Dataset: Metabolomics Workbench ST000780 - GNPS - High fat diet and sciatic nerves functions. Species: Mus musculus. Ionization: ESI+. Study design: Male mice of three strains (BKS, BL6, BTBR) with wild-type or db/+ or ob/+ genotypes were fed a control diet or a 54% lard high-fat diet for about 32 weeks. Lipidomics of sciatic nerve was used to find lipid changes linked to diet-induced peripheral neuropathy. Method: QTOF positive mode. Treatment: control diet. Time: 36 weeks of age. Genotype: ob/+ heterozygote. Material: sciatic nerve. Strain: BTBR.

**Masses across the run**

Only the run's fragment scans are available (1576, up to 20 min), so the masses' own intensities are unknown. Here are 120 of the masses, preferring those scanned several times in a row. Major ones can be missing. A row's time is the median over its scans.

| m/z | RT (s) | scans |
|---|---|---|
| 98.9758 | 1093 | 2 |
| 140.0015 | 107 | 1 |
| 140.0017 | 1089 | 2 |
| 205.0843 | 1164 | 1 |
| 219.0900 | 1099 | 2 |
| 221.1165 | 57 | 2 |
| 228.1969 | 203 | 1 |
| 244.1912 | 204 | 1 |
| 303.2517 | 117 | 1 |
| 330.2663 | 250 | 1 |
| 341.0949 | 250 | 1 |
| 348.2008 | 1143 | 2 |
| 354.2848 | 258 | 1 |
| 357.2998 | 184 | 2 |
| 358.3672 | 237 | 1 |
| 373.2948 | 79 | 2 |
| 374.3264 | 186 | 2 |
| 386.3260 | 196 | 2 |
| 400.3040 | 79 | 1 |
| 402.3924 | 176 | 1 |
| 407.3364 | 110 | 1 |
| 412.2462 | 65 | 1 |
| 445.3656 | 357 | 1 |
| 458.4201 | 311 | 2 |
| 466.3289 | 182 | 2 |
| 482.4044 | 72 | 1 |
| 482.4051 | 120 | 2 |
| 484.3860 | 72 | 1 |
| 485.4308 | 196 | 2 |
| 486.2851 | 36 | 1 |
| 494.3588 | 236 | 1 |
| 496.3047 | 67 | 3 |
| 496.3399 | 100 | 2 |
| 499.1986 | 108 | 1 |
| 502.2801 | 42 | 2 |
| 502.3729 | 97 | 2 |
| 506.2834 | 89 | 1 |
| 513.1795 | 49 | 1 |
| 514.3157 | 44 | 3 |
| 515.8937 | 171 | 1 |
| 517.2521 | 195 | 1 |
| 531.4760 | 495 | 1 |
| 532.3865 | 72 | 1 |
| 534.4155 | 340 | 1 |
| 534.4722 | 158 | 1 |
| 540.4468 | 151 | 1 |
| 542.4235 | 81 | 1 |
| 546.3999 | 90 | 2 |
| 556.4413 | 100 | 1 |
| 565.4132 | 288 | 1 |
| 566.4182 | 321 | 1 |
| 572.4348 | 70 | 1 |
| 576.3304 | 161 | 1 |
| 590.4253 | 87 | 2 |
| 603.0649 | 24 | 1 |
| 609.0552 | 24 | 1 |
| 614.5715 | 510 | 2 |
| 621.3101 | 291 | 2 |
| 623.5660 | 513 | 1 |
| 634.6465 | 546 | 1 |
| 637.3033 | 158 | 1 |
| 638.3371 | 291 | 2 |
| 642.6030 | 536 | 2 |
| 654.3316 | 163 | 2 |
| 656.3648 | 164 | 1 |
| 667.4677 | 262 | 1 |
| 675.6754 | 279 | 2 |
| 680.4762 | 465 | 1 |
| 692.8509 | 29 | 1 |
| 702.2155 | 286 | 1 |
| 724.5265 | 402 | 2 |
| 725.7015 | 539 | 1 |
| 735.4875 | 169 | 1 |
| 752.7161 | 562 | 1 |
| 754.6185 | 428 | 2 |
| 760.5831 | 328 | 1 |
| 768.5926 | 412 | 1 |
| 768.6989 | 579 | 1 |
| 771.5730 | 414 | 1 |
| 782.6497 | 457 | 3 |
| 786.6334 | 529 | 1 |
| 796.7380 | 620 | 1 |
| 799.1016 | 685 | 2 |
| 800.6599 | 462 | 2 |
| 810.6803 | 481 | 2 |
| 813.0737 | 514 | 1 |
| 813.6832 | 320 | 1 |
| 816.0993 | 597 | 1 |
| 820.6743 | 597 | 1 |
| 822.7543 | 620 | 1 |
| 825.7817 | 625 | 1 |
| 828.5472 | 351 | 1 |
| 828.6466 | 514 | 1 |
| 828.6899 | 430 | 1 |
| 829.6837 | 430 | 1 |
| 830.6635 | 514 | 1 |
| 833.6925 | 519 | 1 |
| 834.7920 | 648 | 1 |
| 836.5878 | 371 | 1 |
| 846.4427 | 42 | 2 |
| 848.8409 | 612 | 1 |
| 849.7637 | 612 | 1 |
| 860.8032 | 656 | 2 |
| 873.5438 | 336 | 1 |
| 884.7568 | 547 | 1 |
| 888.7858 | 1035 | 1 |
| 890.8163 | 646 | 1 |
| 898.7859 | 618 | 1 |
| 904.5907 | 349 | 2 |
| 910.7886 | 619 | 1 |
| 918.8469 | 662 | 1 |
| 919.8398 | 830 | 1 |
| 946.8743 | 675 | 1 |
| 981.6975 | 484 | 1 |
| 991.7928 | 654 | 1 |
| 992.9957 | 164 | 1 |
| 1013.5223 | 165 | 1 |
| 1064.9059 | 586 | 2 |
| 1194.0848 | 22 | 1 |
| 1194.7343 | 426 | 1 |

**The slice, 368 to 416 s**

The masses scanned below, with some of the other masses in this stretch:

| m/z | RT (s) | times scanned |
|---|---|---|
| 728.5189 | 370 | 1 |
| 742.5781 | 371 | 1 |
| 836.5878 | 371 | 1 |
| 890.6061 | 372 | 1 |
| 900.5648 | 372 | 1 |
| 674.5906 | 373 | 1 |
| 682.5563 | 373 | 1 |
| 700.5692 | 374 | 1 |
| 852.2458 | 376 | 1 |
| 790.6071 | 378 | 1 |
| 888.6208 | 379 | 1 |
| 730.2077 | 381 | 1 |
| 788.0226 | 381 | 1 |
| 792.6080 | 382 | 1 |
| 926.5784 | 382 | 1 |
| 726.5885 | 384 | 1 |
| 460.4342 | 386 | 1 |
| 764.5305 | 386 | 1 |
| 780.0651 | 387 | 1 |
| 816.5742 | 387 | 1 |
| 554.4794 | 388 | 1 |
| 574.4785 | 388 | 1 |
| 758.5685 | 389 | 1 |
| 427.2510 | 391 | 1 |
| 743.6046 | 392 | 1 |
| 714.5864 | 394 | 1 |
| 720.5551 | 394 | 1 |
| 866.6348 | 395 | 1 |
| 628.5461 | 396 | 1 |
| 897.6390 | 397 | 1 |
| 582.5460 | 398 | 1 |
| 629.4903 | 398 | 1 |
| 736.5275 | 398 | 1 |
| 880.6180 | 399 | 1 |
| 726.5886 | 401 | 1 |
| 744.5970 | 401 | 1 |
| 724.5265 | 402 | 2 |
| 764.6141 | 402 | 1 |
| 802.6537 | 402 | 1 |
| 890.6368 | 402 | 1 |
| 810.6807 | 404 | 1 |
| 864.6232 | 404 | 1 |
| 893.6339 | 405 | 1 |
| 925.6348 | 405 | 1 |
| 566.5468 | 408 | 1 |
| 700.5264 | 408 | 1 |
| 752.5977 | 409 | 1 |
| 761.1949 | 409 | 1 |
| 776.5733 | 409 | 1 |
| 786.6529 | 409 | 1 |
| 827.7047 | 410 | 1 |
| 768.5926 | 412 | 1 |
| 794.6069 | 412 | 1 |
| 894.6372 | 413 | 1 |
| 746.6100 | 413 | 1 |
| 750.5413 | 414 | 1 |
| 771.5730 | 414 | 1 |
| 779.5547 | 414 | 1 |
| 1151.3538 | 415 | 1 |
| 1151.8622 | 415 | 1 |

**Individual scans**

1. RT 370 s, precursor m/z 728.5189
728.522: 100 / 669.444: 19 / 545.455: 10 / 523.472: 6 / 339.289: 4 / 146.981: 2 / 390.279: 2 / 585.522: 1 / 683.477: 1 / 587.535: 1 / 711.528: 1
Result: Assigned product ions: 587.535 C37H72NaO3+, 585.522 C37H70NaO3+. Best ion formula, uncertain: C38H76NNaO8P+.

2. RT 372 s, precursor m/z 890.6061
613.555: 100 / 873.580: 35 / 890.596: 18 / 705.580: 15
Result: Losses from the precursor: NH3 to 873.580. A weak lead: PI O-38:4, C47H85O12P, [M+NH4]+. A better scan would help confirm this. Confidence 0.68.

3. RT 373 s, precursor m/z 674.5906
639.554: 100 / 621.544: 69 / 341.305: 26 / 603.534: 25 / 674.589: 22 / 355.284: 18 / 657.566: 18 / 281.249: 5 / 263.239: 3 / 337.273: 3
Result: Losses from the precursor: NH3 to 657.566, H2O + NH3 to 639.554. Assigned product ions: 639.554 C39H75O6+, 621.544 C39H73O5+. Best ion formula, uncertain: C39H80NO7+.

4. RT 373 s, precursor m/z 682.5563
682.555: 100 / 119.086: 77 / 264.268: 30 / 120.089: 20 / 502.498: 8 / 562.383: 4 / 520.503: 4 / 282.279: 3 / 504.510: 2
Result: Peaks explained: 264.268 C18H34N+, 119.086 C9H11+. Ion formula C40H76NO7+; adduct and structure open. Confidence 0.97. Class: Sphingolipids.

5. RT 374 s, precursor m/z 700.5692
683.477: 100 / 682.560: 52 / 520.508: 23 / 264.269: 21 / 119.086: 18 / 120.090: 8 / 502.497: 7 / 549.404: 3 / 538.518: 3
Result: Losses from the precursor: H2O to 682.560, C6H12O6 to 520.508. Best ion formula, uncertain: C40H78NO8+. A better scan would help confirm this. Confidence 0.89.

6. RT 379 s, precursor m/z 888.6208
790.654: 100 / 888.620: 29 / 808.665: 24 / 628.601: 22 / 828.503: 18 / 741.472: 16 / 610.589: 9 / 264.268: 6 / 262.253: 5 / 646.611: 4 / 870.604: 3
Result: Fragment formulas: 808.665 C48H90NO8+, 264.268 C18H34N+, 262.253 C18H32N+. Ion formula C48H90NO11S+; adduct and structure open.

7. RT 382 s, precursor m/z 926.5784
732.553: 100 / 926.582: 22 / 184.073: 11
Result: A weak lead: SHexCer 42:3;O2, C48H89NO11S, [M+K]+. This ion alone may not settle the call. Confidence 0.85.

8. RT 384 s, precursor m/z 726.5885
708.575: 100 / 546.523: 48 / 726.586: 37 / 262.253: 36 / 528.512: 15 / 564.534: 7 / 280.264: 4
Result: Peaks explained: 708.575 C42H78NO7+, 546.523 C36H68NO2+. A weak lead: HexCer 36:2;O2, C42H79NO8, [M+H]+. Confidence 0.58.

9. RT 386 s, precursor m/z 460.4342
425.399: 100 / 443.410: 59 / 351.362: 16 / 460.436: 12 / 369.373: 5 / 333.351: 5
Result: Ion C27H58NO4+, likely [M+NH4]+ of C27H54O4; structure open. Confidence 0.78. Class: Glycerolipids.

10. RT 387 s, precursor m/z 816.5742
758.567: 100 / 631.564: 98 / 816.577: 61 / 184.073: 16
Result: PS 38:2, C44H82NO10P, [M+H]+; phosphatidylserine by its class-specific fragments.

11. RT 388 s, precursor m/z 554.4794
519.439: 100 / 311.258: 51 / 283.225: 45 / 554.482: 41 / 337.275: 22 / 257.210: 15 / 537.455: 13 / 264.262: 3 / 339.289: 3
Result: Fragments: 537.455 C33H61O5+, 519.439 C33H59O4+, 337.275 C21H37O3+, 311.258 C19H35O3+. DG 30:2, C33H60O5, [M+NH4]+; diacylglycerol by its class-specific fragments. Sum composition; the individual chains are not resolved.

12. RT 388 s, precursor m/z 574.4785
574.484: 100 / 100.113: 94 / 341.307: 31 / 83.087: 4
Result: By mass alone: 100.113 C6H14N+. Candidate ion formulas, none certain: C36H64NO4+ 0.12.

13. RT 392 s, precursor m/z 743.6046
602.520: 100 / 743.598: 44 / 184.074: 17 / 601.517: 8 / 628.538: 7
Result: Candidate ion formulas, none certain: C42H84N2O6P+ 0.20.

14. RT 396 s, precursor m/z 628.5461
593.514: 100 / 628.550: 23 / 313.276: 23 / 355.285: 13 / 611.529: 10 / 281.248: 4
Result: Losses from the precursor: H2O + NH3 to 593.514. Assigned ions: 593.514 C37H69O5+, 313.276 C19H37O3+. Best ion formula, uncertain: C37H74NO6+.

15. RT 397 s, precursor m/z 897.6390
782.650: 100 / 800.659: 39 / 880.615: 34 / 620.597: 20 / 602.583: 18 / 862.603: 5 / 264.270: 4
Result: Losses from the precursor: NH3 to 880.615. Assigned product ions: 880.615 C46H90NO12S+, 800.659 C46H90NO9+, 620.597 C40H78NO3+. Ion formula C46H93N2O12S+; adduct and structure open. Confidence 0.98. Class: Sphingolipids.

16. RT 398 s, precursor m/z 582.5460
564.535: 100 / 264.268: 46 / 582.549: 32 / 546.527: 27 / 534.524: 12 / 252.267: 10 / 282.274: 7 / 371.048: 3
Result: Peaks explained: 564.535 C36H70NO3+, 546.527 C36H68NO2+, 534.524 C35H68NO2+, 264.268 C18H34N+. [M+H]+ of Cer 36:1;O3, C36H71NO4. Confidence 0.97.

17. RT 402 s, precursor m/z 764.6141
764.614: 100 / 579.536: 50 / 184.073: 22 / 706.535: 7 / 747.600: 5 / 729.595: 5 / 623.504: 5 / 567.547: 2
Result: Peaks explained: 623.504 C34H72O7P+, 579.536 C37H71O4+, 184.073 C5H15NO4P+. A weak lead: PC O-34:0;O, C42H86NO8P, [M+H]+. Confidence 0.58.

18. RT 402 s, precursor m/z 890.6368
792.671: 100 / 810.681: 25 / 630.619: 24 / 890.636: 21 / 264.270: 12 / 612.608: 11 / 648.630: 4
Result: Peaks explained: 810.681 C48H92NO8+, 792.671 C48H90NO7+, 648.630 C42H82NO3+, 630.619 C42H80NO2+, 612.608 C42H78NO+, 264.270 C18H34N+. Ion formula C48H92NO11S+; adduct and structure open. Confidence 1.00. Class: Sphingolipids.

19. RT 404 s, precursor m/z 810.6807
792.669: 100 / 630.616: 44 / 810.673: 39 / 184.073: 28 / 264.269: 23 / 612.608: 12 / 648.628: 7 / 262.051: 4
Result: Assigned product ions: 792.669 C48H90NO7+, 648.628 C42H82NO3+, 612.608 C42H78NO+, 264.269 C18H34N+. Ion formula C48H92NO8+; adduct and structure open. Confidence 1.00. Class: Sphingolipids.

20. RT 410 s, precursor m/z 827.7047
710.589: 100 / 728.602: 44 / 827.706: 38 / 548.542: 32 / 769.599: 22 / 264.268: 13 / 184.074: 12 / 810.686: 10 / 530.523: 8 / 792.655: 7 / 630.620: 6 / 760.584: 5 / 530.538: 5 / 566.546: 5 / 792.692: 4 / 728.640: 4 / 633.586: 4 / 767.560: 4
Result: Best ion formula, uncertain: C48H95N2O8+. This ion alone may not settle the call.

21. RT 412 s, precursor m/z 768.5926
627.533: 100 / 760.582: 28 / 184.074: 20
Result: Probably HexCer 36:0;O3, C42H83NO9, as [M+Na]+. This ion alone may not settle the call. Confidence 0.88.

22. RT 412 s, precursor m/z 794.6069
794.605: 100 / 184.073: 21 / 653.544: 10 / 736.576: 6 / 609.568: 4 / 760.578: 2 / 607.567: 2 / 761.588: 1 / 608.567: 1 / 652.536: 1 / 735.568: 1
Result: Assigned ions: 607.567 C39H75O4+, 184.073 C5H15NO4P+. ether phosphatidylcholine; PC O-38:5; C46H84NO7P; [M+H]+. Sum composition; the individual chains are not resolved.

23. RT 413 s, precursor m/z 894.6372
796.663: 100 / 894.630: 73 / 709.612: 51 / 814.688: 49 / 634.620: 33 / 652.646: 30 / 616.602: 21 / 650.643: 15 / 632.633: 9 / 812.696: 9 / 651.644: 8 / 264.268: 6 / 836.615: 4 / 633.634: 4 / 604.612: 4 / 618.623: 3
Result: Losses from the precursor: SO3 to 814.688, H3PO4 to 796.663.

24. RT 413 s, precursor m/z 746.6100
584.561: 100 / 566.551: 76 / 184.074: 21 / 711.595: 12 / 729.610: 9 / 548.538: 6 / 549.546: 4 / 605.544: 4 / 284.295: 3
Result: Comes out with scan 21, and together they fit one molecule, C42H83NO9, as [M+Na]+ there and [M+H]+ here. So this ion is probably C42H84NO9+.

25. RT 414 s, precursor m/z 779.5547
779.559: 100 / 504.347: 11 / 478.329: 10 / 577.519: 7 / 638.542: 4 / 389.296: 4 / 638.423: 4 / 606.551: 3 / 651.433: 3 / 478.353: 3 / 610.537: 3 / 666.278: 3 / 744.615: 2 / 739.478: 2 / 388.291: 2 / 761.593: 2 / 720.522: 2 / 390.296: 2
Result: Assigned product ions: 651.433 C32H64N2O9P+, 610.537 C37H73NO3P+, 504.347 C26H51NO6P+, 478.329 C24H49NO6P+. Best ion formula, uncertain: C40H80N2O10P+. Confidence 0.59.

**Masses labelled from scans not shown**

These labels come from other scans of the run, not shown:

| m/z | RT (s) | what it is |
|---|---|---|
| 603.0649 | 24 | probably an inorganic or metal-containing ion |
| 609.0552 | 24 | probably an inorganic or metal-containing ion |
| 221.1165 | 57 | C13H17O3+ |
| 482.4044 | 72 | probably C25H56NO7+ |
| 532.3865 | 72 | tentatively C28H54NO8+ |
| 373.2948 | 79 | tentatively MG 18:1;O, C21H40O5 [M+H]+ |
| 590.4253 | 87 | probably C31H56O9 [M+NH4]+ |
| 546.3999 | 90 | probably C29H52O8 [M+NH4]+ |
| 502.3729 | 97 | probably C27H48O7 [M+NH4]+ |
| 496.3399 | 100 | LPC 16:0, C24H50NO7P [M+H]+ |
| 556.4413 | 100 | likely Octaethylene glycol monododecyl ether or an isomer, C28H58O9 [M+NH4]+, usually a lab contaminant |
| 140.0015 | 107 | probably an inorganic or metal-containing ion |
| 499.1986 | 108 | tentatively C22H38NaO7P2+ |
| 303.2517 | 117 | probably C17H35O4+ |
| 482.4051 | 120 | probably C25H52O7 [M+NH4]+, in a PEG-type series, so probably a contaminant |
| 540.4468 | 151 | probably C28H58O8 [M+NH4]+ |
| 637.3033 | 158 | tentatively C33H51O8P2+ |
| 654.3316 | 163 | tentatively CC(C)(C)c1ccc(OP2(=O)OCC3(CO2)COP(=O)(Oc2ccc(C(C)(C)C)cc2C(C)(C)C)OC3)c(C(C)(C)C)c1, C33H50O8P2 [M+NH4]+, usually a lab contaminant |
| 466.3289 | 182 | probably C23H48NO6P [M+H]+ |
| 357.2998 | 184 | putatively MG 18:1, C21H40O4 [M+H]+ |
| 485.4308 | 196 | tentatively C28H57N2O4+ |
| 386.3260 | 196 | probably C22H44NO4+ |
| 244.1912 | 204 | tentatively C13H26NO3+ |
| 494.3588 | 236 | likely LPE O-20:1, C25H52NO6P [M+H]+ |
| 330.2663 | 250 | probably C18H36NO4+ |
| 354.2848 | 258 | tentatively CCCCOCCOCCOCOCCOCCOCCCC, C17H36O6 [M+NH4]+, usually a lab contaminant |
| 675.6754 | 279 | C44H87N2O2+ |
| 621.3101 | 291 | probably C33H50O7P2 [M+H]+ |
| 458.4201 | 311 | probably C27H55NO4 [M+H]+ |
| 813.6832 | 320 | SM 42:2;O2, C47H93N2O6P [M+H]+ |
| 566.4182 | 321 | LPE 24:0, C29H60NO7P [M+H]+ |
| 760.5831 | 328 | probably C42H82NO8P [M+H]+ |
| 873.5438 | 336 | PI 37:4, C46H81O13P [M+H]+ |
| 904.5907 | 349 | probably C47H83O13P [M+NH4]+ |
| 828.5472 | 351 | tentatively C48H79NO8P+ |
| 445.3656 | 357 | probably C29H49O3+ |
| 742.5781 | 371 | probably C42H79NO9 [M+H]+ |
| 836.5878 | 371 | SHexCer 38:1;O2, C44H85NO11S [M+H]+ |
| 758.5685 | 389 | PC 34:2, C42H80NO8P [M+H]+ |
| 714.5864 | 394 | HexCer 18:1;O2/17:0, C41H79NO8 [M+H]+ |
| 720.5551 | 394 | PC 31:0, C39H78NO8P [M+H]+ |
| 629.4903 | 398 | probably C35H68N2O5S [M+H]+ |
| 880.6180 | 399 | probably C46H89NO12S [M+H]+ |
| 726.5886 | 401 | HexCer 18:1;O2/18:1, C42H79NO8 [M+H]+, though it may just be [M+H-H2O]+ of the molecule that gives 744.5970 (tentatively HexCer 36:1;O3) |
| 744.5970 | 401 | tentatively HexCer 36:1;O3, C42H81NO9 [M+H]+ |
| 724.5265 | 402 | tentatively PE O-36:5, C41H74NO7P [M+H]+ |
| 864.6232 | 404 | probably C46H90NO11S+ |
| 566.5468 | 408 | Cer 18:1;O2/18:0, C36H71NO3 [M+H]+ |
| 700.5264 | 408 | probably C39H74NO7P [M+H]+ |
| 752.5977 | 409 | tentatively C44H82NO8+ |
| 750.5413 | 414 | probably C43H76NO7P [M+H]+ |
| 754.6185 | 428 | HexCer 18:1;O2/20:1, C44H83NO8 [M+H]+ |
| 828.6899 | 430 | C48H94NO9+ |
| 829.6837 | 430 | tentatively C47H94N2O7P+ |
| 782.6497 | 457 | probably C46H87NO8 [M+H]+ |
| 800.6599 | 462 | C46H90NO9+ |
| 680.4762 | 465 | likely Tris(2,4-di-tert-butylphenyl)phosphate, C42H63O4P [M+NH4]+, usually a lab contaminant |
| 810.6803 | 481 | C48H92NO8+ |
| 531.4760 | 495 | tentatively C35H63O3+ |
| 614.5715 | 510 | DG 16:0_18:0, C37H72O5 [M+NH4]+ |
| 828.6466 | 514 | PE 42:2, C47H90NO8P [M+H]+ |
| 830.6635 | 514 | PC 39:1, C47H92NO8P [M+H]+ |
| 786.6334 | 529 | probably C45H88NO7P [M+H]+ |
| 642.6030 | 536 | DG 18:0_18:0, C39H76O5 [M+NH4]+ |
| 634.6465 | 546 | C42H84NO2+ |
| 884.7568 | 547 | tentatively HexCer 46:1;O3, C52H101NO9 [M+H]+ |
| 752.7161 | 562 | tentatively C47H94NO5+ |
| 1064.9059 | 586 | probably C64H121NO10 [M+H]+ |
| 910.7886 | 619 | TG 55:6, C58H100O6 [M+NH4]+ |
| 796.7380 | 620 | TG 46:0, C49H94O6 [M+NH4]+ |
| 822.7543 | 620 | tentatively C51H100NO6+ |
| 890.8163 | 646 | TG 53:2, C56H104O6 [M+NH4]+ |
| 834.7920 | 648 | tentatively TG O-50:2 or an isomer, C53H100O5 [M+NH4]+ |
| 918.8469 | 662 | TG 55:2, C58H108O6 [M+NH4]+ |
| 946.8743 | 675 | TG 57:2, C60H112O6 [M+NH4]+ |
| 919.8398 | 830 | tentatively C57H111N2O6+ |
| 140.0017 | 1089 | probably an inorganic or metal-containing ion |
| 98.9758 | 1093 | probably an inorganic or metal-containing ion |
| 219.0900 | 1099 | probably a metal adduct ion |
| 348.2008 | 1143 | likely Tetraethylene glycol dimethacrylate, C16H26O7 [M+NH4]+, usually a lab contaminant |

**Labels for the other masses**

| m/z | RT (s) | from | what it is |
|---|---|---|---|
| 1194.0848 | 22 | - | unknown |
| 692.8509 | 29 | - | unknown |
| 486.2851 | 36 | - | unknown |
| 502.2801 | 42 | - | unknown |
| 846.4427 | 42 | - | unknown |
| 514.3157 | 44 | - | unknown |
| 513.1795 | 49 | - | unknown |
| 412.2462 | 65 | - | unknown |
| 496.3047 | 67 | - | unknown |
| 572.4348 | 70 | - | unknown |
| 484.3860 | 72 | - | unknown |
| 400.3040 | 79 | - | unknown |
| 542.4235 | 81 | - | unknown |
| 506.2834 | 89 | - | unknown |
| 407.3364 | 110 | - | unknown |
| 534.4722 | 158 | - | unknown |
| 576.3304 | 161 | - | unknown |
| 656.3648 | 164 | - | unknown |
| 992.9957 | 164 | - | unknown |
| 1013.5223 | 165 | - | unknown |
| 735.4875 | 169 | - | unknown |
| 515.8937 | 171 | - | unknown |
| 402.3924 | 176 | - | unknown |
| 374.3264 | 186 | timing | probably [M+NH4]+ of the molecule that gives 357.2998 (putatively MG 18:1) |
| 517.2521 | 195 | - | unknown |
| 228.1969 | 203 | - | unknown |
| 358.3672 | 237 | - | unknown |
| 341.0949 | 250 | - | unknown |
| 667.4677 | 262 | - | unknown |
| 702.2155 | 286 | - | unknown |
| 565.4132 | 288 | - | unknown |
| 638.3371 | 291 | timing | probably [M+NH4]+ of the molecule that gives 621.3101 (C33H50O7P2) |
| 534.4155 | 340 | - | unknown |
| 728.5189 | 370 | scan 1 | tentatively C38H76NNaO8P+ |
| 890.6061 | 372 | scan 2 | tentatively PI O-38:4, C47H85O12P [M+NH4]+ |
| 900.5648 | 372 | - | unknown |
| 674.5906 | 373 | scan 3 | tentatively C39H80NO7+ |
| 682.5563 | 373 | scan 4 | C40H76NO7+ |
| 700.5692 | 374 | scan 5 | tentatively C40H78NO8+ |
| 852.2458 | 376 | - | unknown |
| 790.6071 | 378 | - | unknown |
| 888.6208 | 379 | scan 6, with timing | probably [M+H]+ of the molecule that gives 926.5784 (tentatively SHexCer 42:3;O2) |
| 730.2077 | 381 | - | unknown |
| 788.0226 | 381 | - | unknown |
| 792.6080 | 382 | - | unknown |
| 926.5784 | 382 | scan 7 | tentatively SHexCer 42:3;O2, C48H89NO11S [M+K]+ |
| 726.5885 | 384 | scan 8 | tentatively HexCer 36:2;O2, C42H79NO8 [M+H]+ |
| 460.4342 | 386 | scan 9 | probably C27H54O4 [M+NH4]+ |
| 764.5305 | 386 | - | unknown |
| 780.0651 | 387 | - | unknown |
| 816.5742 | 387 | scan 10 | PS 38:2, C44H82NO10P [M+H]+ |
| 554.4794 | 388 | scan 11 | DG 30:2, C33H60O5 [M+NH4]+ |
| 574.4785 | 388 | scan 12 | unknown |
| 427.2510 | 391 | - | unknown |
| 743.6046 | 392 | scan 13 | unknown |
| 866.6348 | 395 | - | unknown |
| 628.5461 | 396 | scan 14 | tentatively C37H74NO6+ |
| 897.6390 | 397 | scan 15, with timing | probably [M+NH4]+ of the molecule that gives 880.6180 (C46H89NO12S) |
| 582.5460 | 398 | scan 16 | Cer 36:1;O3, C36H71NO4 [M+H]+ |
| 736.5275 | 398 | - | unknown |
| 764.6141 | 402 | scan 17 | tentatively PC O-34:0;O, C42H86NO8P [M+H]+ |
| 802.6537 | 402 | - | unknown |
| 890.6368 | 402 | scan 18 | C48H92NO11S+ |
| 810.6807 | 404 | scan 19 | C48H92NO8+ |
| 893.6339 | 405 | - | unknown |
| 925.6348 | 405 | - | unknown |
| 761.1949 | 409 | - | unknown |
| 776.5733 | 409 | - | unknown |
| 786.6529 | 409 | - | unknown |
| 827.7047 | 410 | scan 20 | tentatively C48H95N2O8+ |
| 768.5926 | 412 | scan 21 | likely HexCer 36:0;O3, C42H83NO9 [M+Na]+ |
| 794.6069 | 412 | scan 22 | PC O-38:5, C46H84NO7P [M+H]+ |
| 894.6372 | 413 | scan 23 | unknown |
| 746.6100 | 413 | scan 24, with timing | probably [M+H]+ of the molecule that gives 768.5926 (likely HexCer 36:0;O3) |
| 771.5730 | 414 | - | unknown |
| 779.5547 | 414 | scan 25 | tentatively C40H80N2O10P+ |
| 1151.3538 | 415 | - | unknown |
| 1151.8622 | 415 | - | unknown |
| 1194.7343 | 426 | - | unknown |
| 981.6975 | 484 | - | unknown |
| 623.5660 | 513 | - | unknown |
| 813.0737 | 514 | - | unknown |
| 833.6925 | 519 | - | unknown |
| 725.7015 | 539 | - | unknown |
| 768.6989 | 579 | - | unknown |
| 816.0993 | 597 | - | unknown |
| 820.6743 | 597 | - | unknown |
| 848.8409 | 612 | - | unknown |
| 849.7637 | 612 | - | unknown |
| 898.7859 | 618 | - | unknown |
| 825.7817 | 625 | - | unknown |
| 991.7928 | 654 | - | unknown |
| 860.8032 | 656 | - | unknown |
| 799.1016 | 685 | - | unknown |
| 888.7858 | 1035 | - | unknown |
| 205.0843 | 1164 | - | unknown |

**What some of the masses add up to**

- At 184 s, 2 masses probably come from one molecule, putatively MG 18:1 (C21H40O4): 357.2998 [M+H]+ and 374.3264 [M+NH4]+.
- At 291 s, 2 masses probably come from one molecule, C33H50O7P2: 621.3101 [M+H]+ and 638.3371 [M+NH4]+.
- At 382 s, 2 masses probably come from one molecule, tentatively SHexCer 42:3;O2 (C48H89NO11S): 926.5784 [M+K]+ and 888.6208 [M+H]+.
- At 399 s, 2 masses probably come from one molecule, C46H89NO12S: 880.6180 [M+H]+ and 897.6390 [M+NH4]+.
- At 412 s, 2 masses probably come from one molecule, likely HexCer 36:0;O3 (C42H83NO9): 768.5926 [M+Na]+ and 746.6100 [M+H]+.